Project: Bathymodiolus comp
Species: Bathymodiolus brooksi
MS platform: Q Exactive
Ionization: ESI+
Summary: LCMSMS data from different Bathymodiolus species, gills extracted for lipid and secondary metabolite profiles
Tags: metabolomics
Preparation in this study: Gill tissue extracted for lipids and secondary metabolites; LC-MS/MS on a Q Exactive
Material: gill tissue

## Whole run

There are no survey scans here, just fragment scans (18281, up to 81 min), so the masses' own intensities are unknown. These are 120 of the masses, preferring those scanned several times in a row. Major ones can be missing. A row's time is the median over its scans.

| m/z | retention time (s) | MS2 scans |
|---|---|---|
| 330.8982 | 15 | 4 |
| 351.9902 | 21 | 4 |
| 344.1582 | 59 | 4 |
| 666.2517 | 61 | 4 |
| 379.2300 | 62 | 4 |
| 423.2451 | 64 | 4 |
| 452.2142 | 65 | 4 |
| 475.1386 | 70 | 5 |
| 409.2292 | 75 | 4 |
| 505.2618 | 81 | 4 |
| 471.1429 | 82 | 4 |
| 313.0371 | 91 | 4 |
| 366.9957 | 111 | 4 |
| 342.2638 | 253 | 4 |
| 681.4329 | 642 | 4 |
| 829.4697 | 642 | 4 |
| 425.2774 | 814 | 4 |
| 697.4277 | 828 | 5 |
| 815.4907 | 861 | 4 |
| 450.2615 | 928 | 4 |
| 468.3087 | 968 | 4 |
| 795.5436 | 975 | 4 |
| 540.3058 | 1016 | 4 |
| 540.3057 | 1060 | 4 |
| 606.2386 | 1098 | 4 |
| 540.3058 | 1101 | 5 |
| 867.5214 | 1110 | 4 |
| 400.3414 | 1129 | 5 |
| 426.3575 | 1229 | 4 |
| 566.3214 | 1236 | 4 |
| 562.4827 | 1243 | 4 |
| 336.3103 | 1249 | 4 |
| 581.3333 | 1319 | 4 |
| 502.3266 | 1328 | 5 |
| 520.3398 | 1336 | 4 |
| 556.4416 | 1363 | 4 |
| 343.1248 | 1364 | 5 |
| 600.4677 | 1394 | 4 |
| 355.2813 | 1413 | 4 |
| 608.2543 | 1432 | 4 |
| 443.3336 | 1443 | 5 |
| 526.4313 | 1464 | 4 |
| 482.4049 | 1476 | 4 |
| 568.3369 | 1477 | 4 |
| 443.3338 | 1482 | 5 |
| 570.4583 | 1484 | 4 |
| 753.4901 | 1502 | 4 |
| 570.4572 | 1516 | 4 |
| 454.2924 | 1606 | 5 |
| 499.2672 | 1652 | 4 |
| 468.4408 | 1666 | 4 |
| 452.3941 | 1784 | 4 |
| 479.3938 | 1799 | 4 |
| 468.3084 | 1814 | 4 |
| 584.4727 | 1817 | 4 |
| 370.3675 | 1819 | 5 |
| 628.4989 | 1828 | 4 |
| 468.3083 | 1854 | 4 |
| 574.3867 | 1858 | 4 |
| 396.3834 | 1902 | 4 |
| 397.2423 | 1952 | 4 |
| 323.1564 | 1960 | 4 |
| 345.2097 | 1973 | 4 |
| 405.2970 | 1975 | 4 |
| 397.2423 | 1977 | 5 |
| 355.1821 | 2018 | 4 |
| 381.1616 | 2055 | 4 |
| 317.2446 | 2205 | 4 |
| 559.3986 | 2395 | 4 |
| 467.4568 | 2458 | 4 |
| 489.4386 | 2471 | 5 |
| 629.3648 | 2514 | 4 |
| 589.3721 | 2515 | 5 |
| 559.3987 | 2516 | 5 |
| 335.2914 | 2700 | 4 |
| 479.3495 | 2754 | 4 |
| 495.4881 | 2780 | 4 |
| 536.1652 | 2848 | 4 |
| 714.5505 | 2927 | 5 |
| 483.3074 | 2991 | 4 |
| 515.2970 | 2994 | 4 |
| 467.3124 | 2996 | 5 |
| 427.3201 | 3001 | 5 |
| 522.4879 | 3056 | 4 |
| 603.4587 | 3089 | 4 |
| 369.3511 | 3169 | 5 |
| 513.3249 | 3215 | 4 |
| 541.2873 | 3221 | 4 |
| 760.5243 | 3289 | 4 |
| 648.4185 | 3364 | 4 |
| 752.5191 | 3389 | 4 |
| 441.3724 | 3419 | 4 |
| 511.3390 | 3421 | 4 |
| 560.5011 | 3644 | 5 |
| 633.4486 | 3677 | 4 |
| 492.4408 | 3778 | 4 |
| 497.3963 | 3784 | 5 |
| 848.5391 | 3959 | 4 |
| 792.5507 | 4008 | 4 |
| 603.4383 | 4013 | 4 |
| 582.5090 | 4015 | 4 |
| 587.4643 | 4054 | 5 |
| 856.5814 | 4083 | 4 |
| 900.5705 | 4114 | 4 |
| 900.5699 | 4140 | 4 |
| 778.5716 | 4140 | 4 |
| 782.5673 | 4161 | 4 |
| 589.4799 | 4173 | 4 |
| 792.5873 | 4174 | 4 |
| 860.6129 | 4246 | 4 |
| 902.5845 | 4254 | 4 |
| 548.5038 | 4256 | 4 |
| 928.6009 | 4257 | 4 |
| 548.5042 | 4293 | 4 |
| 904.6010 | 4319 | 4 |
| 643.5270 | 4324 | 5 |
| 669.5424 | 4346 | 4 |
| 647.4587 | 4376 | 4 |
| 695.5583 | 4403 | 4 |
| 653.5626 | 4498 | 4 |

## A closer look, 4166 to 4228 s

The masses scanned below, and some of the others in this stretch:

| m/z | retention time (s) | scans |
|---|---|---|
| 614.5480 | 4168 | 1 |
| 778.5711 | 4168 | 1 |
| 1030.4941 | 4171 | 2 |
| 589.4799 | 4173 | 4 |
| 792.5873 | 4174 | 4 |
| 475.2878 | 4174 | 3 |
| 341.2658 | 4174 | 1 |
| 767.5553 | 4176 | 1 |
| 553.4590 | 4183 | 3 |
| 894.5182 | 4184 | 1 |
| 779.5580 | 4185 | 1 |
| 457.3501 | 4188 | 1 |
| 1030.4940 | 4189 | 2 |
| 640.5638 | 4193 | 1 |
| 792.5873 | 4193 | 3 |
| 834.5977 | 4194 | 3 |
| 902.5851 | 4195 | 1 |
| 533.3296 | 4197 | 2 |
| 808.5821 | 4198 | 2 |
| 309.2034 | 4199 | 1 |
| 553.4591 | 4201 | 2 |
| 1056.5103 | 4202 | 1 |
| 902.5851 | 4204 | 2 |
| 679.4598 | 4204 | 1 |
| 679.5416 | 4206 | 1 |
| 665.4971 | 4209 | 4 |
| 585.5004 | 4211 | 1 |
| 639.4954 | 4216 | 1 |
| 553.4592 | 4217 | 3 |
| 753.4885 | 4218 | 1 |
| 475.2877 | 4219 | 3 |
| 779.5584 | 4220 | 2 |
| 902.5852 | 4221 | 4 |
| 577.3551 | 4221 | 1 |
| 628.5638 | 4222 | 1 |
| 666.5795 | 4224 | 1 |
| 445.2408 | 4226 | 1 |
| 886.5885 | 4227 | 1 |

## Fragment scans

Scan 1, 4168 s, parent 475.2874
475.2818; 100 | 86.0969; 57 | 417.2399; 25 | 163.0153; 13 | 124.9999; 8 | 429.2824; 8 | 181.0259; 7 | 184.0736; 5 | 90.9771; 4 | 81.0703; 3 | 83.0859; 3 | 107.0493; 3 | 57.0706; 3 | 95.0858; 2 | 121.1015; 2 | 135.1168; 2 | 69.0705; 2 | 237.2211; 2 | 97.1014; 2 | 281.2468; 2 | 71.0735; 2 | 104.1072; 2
Precursor loses CH2O2 to 429.2824. Small ions: 86.0969 C5H12N+, 81.0703 C6H9+.

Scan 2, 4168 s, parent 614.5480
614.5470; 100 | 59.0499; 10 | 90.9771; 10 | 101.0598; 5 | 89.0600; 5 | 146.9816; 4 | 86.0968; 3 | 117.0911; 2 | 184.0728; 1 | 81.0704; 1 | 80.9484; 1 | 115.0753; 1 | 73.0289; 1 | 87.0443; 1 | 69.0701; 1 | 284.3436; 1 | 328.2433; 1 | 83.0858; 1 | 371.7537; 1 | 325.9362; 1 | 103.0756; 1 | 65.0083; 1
A weak lead: Cer 38:2;O2, C38H73NO3, [M+Na]+. Another ion of the same compound would help confirm this.

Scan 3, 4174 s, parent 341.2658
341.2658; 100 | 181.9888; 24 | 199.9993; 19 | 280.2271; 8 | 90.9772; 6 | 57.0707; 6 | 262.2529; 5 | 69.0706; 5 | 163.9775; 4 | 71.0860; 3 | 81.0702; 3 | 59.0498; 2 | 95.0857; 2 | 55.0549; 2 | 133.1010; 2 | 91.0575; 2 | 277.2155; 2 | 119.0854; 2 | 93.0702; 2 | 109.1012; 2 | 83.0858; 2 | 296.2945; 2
Small ions: 95.0857 C7H11+, 81.0702 C6H9+, 71.0860 C5H11+, 59.0498 C3H7O+, 55.0549 C4H7+.

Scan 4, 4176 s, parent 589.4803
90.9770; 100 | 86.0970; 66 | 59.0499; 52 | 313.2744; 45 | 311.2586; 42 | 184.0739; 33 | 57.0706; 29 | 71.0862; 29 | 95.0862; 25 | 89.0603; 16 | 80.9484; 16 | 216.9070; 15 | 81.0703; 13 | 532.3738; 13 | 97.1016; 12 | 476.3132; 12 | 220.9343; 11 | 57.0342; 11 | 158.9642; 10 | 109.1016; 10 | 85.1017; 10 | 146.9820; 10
Small ions: 95.0862 C7H11+, 89.0603 C4H9O2+, 86.0970 C5H12N+, 81.0703 C6H9+, 71.0862 C5H11+. Possible markers: 89.0603 (polyethylene glycol unit).

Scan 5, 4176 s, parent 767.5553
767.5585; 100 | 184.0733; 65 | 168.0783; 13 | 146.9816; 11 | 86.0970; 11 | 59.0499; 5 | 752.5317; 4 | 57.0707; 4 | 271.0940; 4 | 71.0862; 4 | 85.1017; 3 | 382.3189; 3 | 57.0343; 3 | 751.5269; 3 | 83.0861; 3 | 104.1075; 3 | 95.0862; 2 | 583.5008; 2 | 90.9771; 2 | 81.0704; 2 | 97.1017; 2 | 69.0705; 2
Small ions: 86.0970 C5H12N+, 71.0862 C5H11+.

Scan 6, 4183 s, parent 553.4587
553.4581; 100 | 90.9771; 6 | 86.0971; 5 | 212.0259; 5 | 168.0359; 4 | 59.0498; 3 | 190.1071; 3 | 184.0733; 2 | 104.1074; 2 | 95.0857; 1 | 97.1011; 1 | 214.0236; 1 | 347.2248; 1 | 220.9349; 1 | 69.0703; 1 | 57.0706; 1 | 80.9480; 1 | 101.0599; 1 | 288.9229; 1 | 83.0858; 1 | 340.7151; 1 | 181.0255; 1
Small ions: 104.1074 C5H14NO+, 97.1011 C7H13+, 95.0857 C7H11+, 86.0971 C5H12N+, 59.0498 C3H7O+. Possible markers: 104.1074 (choline).

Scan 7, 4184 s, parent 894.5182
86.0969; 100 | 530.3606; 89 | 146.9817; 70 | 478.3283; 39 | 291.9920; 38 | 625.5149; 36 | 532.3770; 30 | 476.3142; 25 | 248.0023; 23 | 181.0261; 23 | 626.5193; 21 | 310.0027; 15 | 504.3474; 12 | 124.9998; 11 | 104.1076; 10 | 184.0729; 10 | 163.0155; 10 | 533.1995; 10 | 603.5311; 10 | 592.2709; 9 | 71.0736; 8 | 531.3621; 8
Small ions: 104.1076 C5H14NO+, 86.0969 C5H12N+.

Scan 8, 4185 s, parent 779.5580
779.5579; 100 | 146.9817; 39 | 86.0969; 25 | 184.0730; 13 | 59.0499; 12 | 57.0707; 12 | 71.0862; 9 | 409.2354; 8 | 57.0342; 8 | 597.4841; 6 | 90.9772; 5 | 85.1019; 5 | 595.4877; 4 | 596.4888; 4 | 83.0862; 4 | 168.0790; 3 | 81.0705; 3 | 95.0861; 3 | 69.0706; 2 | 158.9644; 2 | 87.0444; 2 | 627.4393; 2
Small ions: 86.0969 C5H12N+, 85.1019 C6H13+, 83.0862 C6H11+, 81.0705 C6H9+, 71.0862 C5H11+.

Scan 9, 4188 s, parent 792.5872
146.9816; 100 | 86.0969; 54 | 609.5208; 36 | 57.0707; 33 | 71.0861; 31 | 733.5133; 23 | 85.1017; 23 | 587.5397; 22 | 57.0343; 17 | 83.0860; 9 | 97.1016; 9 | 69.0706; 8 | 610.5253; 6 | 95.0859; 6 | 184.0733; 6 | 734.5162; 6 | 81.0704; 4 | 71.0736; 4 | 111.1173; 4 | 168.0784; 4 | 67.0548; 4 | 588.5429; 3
Small ions: 97.1016 C7H13+, 86.0969 C5H12N+, 85.1017 C6H13+, 83.0860 C6H11+, 71.0861 C5H11+.

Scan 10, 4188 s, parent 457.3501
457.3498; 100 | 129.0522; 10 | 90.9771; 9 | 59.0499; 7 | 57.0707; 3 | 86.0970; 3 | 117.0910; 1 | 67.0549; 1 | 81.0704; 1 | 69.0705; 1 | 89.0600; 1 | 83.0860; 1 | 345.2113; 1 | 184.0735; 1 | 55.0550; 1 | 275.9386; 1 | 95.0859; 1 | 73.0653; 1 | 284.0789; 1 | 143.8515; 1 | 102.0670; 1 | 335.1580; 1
Small ions: 117.0910 C6H13O2+, 86.0970 C5H12N+, 81.0704 C6H9+, 69.0705 C5H9+, 67.0549 C5H7+.

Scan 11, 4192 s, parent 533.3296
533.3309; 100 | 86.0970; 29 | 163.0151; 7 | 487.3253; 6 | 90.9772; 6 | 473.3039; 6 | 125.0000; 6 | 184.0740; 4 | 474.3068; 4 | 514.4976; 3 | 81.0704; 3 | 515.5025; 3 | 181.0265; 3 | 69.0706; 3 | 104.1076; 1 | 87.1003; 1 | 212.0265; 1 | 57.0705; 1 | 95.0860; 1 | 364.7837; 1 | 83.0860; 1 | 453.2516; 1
Precursor loses CH2O2 to 487.3253. Small ions: 104.1076 C5H14NO+, 86.0970 C5H12N+, 81.0704 C6H9+, 69.0706 C5H9+.

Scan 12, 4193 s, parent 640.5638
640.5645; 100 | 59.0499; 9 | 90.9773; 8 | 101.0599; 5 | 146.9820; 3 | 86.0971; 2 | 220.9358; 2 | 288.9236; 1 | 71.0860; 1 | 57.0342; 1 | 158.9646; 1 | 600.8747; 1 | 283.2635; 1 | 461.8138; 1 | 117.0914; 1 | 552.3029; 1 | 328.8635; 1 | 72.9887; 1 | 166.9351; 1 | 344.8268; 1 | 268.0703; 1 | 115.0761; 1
Small ions: 117.0914 C6H13O2+, 115.0761 C6H11O2+, 101.0599 C5H9O2+, 86.0971 C5H12N+, 71.0860 C5H11+. Possible markers: 86.0971 (leucine or isoleucine immonium).

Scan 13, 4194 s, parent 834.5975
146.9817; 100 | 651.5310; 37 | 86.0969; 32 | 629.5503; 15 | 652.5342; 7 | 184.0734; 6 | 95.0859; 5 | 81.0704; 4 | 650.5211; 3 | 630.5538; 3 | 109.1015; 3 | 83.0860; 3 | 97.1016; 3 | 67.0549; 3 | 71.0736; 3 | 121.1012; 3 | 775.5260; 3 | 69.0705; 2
C46H86NNaO8P+; most likely C46H86NO8P as [M+Na]+. No structure assigned.

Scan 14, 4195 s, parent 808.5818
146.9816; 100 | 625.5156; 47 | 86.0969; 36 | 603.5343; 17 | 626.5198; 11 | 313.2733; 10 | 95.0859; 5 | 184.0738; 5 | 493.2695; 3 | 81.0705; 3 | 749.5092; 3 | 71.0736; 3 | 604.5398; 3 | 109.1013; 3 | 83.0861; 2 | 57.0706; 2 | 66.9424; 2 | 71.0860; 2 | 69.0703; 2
C44H84NNaO8P+; most likely C44H84NO8P as [M+Na]+. No structure assigned. Class: Glycerophospholipids.

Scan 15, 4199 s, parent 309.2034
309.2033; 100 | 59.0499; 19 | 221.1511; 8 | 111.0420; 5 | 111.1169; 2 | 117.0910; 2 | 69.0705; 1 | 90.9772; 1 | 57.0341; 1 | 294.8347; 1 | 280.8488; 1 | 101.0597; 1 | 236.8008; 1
Tentatively 2,2,4-Trimethyl-1,3-pentadienol diisobutyrate, CC(C)C(=O)OCC(C)(C)C(OC(=O)C(C)C)C(C)C (C16H30O4, [M+Na]+).
Chance of each structure for C16H30O4 [M+Na]+:
68% 2,2,4-Trimethyl-1,3-pentadienol diisobutyrate, CC(C)C(=O)OCC(C)(C)C(OC(=O)C(C)C)C(C)C
6% (3-butanoyloxy-2,2,4-trimethylpentyl) butanoate, CCCC(=O)OCC(C)(C)C(OC(=O)CCC)C(C)C
6% 2,4,4-trimethylpentane-1,3-diyl bis(2-methylpropanoate), CC(C)C(=O)OCC(C)C(OC(=O)C(C)C)C(C)(C)C
20% other

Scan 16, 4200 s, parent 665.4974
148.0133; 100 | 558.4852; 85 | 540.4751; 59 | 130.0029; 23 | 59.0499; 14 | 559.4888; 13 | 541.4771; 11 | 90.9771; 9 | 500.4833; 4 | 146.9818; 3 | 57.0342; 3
C36H71N2NaO5P+; most likely C36H71N2O5P as [M+Na]+. No structure assigned. Another ion of the same compound would help confirm this.

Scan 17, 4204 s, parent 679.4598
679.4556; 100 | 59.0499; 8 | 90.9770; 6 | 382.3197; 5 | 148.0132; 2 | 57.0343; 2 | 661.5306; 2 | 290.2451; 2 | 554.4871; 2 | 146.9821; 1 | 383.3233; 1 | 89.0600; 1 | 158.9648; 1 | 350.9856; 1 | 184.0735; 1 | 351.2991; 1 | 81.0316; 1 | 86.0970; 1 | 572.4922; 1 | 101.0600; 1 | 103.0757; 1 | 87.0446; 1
Small ions: 103.0757 C5H11O2+, 101.0600 C5H9O2+, 89.0600 C4H9O2+, 87.0446 C4H7O2+, 86.0970 C5H12N+.

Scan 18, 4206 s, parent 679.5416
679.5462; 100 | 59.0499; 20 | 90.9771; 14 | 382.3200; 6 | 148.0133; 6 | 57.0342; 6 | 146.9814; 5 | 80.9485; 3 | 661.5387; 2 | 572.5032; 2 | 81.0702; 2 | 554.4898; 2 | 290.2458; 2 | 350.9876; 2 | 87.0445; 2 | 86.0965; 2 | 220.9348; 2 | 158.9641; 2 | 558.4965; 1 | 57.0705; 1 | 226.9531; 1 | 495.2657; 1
Small ions: 87.0445 C4H7O2+, 86.0965 C5H12N+, 81.0702 C6H9+, 57.0705 C4H9+, 57.0342 C3H5O+.

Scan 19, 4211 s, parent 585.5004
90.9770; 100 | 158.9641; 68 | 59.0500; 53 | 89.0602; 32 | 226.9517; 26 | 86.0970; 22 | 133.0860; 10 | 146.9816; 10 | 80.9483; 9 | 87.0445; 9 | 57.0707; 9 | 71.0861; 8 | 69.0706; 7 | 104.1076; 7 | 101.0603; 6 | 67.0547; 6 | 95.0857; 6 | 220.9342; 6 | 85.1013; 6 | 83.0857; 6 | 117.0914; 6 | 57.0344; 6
Small ions: 133.0860 C6H13O3+, 89.0602 C4H9O2+, 87.0445 C4H7O2+, 86.0970 C5H12N+, 71.0861 C5H11+. Possible markers: 89.0602 (polyethylene glycol unit).

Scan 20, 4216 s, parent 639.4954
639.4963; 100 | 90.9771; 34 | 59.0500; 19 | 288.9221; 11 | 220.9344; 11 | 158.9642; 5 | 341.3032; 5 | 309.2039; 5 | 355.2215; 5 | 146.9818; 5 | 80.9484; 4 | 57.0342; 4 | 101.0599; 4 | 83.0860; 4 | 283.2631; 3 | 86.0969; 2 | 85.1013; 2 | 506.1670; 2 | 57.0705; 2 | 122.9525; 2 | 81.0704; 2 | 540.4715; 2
Small ions: 101.0599 C5H9O2+, 86.0969 C5H12N+, 85.1013 C6H13+, 83.0860 C6H11+, 57.0705 C4H9+.

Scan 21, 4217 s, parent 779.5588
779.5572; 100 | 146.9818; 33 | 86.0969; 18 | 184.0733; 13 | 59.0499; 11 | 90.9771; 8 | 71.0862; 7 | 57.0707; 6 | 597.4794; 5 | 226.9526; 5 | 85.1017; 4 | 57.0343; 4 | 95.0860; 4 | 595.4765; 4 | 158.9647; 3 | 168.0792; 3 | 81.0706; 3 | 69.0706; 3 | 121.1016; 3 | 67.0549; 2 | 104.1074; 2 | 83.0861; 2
Small ions: 95.0860 C7H11+, 86.0969 C5H12N+, 85.1017 C6H13+, 81.0706 C6H9+, 71.0862 C5H11+.

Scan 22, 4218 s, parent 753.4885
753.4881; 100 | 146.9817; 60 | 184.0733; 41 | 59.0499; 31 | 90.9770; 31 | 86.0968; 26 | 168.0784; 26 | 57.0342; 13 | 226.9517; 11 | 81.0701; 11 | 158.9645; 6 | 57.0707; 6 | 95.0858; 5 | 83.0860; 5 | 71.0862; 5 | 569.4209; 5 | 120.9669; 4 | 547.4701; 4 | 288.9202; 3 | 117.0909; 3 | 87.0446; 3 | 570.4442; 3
Small ions: 95.0858 C7H11+, 86.0968 C5H12N+, 83.0860 C6H11+, 81.0701 C6H9+, 71.0862 C5H11+.

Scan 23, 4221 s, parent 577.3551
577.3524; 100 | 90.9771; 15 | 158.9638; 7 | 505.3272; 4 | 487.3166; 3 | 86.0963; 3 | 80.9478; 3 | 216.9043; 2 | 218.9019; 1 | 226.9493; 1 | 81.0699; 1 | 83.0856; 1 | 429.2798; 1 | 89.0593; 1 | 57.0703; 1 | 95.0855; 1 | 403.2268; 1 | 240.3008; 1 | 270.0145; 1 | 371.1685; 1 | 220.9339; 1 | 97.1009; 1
Small ions: 95.0855 C7H11+, 86.0963 C5H12N+, 83.0856 C6H11+, 81.0699 C6H9+, 57.0703 C4H9+. Possible markers: 86.0963 (leucine or isoleucine immonium).

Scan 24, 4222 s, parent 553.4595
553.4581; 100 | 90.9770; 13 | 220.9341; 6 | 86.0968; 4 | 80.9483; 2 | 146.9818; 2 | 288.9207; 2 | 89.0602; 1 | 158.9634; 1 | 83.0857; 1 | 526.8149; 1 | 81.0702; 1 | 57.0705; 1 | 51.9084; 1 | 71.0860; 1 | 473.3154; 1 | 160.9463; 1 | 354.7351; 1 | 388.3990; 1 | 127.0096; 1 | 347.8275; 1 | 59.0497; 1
Small ions: 89.0602 C4H9O2+, 86.0968 C5H12N+, 83.0857 C6H11+, 81.0702 C6H9+, 57.0705 C4H9+. Possible markers: 86.0968 (leucine or isoleucine immonium).

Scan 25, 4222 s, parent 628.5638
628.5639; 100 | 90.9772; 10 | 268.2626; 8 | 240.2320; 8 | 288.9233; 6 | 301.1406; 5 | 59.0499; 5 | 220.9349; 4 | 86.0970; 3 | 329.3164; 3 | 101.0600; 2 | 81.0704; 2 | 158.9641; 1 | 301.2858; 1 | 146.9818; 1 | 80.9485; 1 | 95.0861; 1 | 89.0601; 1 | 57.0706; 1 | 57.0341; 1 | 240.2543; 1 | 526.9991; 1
Small ions: 101.0600 C5H9O2+, 95.0861 C7H11+, 89.0601 C4H9O2+, 86.0970 C5H12N+, 81.0704 C6H9+. Possible markers: 86.0970 (leucine or isoleucine immonium).

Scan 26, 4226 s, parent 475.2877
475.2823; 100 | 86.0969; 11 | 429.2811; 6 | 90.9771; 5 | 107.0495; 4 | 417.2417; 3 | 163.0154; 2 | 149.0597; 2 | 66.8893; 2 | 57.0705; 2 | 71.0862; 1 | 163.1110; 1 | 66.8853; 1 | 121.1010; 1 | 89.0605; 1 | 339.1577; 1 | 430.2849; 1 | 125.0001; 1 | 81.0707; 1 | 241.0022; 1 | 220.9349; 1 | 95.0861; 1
Small ions: 107.0495 C7H7O+, 89.0605 C4H9O2+, 86.0969 C5H12N+, 71.0862 C5H11+, 57.0705 C4H9+.

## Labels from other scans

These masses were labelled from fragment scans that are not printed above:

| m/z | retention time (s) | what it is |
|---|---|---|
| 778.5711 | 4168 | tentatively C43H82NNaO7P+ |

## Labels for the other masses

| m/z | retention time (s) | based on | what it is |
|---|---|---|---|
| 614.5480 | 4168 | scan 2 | tentatively Cer 38:2;O2, C38H73NO3 [M+Na]+ |
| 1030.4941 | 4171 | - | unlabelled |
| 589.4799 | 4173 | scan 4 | unlabelled |
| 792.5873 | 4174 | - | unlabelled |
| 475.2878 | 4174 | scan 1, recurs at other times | unlabelled (perhaps background, or a peak's tail) |
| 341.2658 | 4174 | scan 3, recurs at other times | unlabelled (perhaps background, or a peak's tail) |
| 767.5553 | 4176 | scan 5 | unlabelled |
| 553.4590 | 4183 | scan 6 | unlabelled |
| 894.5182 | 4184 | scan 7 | unlabelled |
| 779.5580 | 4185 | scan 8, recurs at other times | unlabelled (perhaps background, or a peak's tail) |
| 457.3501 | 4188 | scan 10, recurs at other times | unlabelled (perhaps background, or a peak's tail) |
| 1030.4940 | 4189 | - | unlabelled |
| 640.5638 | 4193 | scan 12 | unlabelled |
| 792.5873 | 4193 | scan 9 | unlabelled |
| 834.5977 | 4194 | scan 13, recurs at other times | probably C46H86NO8P [M+Na]+ (perhaps background, or a peak's tail) |
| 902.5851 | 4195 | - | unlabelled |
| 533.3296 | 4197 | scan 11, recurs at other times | unlabelled (perhaps background, or a peak's tail) |
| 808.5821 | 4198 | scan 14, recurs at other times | probably C44H84NO8P [M+Na]+ (perhaps background, or a peak's tail) |
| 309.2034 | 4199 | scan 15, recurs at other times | tentatively 2,2,4-Trimethyl-1,3-pentadienol diisobutyrate, C16H30O4 [M+Na]+, usually a lab contaminant (perhaps background, or a peak's tail) |
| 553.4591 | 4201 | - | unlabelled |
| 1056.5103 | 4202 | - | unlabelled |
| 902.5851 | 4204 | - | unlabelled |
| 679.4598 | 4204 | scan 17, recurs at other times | unlabelled (perhaps background, or a peak's tail) |
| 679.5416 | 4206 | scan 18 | unlabelled |
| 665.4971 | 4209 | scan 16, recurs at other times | probably C36H71N2O5P [M+Na]+ (perhaps background, or a peak's tail) |
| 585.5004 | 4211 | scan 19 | unlabelled |
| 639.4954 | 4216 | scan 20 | unlabelled |
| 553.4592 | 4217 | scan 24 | unlabelled |
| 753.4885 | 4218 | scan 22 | unlabelled |
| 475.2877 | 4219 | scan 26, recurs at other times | unlabelled (perhaps background, or a peak's tail) |
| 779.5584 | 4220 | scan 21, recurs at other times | unlabelled (perhaps background, or a peak's tail) |
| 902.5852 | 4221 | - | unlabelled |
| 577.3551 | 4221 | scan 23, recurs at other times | unlabelled (perhaps background, or a peak's tail) |
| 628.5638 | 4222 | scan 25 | unlabelled |
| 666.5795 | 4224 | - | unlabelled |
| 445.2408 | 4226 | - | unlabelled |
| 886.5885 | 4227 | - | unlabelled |